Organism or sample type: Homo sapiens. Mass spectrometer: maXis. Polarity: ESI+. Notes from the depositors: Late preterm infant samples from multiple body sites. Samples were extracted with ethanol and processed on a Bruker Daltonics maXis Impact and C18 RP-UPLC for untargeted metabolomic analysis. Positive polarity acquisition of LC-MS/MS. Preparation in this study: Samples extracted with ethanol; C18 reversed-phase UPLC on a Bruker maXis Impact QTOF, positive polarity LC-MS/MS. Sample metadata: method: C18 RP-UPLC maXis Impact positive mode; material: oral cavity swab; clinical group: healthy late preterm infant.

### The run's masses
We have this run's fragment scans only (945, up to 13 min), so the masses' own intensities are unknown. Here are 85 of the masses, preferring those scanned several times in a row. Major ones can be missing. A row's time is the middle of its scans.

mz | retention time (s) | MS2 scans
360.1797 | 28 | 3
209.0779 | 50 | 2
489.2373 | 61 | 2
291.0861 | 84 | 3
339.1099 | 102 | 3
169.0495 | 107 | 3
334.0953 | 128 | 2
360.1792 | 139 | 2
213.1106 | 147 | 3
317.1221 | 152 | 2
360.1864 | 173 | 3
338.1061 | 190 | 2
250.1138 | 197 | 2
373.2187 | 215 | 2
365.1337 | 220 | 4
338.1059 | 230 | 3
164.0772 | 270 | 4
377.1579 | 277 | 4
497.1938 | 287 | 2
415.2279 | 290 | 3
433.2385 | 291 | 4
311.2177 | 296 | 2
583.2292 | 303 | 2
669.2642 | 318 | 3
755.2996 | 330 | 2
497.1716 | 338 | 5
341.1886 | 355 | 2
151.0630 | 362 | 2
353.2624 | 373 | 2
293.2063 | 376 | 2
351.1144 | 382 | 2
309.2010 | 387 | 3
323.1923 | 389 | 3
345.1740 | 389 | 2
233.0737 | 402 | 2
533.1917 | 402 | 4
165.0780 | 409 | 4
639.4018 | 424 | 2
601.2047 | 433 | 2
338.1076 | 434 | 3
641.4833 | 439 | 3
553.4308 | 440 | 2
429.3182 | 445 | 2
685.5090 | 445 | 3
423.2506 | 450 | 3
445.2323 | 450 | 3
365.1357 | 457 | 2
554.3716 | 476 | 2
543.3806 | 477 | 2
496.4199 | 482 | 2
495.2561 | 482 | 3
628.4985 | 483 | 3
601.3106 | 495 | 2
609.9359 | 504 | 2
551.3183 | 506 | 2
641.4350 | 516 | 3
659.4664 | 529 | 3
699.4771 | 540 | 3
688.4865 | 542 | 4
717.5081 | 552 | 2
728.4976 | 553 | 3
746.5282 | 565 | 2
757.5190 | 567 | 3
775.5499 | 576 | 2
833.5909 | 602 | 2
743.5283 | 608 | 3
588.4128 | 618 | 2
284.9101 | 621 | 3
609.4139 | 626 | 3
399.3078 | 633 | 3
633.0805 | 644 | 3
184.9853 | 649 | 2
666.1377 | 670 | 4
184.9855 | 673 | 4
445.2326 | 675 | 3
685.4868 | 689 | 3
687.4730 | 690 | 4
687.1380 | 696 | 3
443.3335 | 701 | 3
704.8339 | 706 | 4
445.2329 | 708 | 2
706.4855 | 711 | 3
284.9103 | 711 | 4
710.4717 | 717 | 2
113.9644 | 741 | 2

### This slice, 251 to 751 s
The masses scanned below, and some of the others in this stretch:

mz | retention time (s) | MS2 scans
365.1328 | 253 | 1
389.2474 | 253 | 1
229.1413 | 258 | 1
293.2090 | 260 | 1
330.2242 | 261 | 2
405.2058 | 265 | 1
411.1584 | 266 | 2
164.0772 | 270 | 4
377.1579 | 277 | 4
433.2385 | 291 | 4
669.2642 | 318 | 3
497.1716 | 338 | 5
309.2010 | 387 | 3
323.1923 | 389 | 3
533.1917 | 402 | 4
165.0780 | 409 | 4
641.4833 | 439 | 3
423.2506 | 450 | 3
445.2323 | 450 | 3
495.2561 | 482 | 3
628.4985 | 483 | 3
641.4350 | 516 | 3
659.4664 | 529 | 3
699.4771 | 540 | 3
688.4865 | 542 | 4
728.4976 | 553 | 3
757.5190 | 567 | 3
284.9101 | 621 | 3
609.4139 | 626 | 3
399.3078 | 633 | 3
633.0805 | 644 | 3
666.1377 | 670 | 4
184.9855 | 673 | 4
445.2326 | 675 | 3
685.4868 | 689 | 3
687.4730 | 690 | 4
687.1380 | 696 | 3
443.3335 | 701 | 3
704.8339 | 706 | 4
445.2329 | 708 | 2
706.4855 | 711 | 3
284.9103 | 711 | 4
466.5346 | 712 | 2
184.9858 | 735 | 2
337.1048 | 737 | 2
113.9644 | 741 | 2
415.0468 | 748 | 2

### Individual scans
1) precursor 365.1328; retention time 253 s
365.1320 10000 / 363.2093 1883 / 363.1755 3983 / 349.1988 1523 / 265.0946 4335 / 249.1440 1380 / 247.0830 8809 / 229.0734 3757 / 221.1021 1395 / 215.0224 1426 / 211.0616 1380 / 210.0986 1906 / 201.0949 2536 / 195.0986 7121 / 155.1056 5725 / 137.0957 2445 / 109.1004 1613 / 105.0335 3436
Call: Ion formula probably C20H22NaO5+. A better scan would help confirm this.

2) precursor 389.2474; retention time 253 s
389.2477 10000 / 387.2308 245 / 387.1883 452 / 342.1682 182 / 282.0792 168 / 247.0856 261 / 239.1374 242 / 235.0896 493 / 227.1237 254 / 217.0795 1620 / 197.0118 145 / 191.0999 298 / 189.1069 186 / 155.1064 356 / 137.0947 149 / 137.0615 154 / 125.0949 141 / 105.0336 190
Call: Candidate ion formulas, none certain: C19H37N2O4S+, score 0.10.

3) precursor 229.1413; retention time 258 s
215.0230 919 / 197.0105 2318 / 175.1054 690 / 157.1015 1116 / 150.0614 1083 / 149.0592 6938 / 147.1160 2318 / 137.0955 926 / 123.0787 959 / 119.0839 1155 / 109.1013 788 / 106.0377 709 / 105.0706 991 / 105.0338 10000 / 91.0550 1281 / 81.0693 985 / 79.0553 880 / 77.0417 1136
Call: Likely formula C12H20O4 ([M+H]+, ion C12H21O4+). Confidence 0.87.
Peaks:
  m/z 157.1015 C12H13+
  m/z 149.0592 C9H9O2+
  m/z 147.1160 C11H15+
  m/z 137.0955 C9H13O+
  m/z 119.0839 C9H11+
  m/z 109.1013 C8H13+
  m/z 105.0706 C8H9+
  m/z 105.0338 C7H5O+
  m/z 91.0550 C7H7+
  m/z 81.0693 C6H9+
  m/z 79.0553 C6H7+

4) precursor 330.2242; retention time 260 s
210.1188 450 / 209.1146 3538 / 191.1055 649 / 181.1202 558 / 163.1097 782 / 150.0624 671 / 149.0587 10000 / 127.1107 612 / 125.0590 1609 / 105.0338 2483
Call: Likely formula C17H28O5 ([M+NH4]+, ion C17H32NO5+). A better scan would help confirm this. Confidence 0.75.
Peaks:
  m/z 149.0587 C9H9O2+
  m/z 127.1107 C8H15O+
  m/z 125.0590 C7H9O2+
  m/z 105.0338 C7H5O+

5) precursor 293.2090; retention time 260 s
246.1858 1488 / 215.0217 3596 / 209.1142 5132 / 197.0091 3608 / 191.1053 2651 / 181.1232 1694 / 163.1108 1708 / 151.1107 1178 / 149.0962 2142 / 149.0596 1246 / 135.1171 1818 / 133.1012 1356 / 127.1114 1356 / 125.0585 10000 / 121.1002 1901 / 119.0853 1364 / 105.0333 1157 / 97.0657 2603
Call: Ion formula C18H29O3+; adduct and structure open. A better scan would help confirm this. Confidence 0.93.
Peaks:
  m/z 191.1053 C12H15O2+
  m/z 181.1232 C11H17O2+
  m/z 163.1108 C11H15O+
  m/z 151.1107 C10H15O+
  m/z 149.0962 C10H13O+
  m/z 149.0596 C9H9O2+
  m/z 135.1171 C10H15+
  m/z 133.1012 C10H13+
  m/z 127.1114 C8H15O+
  m/z 125.0585 C7H9O2+
  m/z 121.1002 C9H13+
  m/z 119.0853 C9H11+
  m/z 105.0333 C7H5O+
  m/z 97.0657 C6H9O+

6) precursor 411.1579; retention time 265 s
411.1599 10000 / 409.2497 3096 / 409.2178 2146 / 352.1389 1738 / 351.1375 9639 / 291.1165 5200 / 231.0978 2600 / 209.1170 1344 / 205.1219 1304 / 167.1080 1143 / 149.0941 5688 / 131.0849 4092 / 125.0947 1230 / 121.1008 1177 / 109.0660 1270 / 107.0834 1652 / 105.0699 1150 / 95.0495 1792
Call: Likely formula C18H28O9 ([M+Na]+, ion C18H28NaO9+). Confidence 0.95.
Peaks:
  m/z 411.1599 C18H28NaO9+ precursor
  m/z 231.0978 C12H16NaO3+
  m/z 167.1080 C10H15O2+
  m/z 149.0941 C8H14NaO+
  m/z 109.0660 C7H9O+
  m/z 105.0699 C8H9+
  m/z 95.0495 C6H7O+

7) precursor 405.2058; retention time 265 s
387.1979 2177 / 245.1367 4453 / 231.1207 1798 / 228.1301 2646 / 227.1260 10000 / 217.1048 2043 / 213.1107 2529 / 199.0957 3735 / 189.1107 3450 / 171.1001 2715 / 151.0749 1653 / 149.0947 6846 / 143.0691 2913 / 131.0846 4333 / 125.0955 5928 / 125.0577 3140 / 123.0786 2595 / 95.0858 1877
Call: Losses from the precursor: H2O to 387.1979.

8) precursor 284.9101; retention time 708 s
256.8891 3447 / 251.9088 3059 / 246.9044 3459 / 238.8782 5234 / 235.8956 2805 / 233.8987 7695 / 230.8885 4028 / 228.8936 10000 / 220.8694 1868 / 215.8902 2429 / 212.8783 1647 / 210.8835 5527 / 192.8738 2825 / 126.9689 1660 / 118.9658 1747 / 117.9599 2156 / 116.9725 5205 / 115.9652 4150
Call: Reads as inorganic or metal-containing ion. Confidence 0.80.

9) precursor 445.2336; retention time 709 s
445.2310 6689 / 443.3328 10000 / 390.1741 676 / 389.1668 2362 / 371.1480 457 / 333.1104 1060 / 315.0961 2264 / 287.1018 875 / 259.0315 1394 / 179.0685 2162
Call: Ion formula probably C20H39NaO7P+.

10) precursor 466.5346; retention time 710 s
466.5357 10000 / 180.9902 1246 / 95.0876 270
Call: Ion formula probably C32H68N+.

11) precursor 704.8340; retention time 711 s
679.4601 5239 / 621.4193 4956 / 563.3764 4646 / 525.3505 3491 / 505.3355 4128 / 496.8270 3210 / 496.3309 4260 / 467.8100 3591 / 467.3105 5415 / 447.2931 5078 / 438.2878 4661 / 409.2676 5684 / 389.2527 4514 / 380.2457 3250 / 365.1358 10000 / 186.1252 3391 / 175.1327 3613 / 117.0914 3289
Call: Not annotated.

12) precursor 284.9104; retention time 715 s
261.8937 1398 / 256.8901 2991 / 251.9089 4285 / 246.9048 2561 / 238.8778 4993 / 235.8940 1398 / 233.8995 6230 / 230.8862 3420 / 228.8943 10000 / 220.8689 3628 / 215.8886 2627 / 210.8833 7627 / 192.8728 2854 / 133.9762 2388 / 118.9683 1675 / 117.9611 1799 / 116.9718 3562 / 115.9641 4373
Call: Reads as inorganic or metal-containing ion. Confidence 0.80.

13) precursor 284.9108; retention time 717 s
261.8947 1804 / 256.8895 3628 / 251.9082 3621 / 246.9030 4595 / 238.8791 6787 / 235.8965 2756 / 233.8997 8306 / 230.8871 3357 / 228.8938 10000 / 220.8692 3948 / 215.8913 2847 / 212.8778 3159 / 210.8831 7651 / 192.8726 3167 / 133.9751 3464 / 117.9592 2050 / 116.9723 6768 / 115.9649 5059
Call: Reads as inorganic or metal-containing ion. Confidence 0.80.

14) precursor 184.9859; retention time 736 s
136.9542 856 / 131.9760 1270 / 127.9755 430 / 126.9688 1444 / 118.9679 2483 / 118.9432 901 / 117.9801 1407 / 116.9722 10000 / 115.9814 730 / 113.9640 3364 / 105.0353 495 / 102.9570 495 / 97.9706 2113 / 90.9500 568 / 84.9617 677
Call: Reads as inorganic or metal-containing ion. Confidence 0.80.

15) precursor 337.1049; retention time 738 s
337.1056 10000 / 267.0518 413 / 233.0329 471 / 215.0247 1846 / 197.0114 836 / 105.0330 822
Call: Ion formula probably C18H18NaO5+. A better scan would help confirm this.

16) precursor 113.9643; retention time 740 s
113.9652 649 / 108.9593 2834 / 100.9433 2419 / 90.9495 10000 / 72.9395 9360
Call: Reads as inorganic or metal-containing ion. Confidence 0.80.

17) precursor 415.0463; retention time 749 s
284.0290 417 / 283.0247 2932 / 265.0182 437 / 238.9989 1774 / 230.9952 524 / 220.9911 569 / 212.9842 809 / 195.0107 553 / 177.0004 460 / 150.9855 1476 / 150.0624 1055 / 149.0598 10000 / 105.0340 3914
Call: No confident match or formula.

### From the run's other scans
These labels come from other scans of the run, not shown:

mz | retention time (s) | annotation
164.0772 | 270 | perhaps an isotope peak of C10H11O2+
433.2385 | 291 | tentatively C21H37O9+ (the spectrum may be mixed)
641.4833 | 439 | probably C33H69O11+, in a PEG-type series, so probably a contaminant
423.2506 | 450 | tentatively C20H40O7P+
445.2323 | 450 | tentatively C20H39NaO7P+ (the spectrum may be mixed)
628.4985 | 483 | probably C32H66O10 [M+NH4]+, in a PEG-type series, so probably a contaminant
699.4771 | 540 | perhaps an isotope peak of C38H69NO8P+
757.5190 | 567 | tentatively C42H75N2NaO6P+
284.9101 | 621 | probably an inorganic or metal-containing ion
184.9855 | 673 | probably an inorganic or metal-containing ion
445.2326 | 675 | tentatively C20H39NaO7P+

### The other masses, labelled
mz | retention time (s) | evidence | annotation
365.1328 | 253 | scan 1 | tentatively C20H22NaO5+
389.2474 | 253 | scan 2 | not assigned
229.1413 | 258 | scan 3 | probably C12H20O4 [M+H]+
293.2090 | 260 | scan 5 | probably C18H29O3+
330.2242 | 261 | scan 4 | probably C17H28O5 [M+NH4]+
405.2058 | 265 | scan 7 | not assigned
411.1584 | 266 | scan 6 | probably C18H28O9 [M+Na]+
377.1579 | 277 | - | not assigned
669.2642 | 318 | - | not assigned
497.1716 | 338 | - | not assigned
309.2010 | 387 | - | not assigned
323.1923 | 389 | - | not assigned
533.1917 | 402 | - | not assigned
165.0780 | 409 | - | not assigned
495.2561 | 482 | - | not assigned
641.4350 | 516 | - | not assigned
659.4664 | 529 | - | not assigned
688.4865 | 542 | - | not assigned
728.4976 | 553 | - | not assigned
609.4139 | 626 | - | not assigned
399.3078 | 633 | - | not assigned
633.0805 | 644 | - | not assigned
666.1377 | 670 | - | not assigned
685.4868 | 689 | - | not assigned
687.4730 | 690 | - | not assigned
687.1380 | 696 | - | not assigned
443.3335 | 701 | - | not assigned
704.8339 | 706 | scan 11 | not assigned
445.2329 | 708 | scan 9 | tentatively C20H39NaO7P+
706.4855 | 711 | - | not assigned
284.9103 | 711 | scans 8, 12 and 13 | probably an inorganic or metal-containing ion
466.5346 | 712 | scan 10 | tentatively C32H68N+
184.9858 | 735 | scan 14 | probably an inorganic or metal-containing ion
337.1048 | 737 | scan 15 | tentatively C18H18NaO5+
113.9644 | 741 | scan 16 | probably an inorganic or metal-containing ion
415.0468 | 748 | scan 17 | not assigned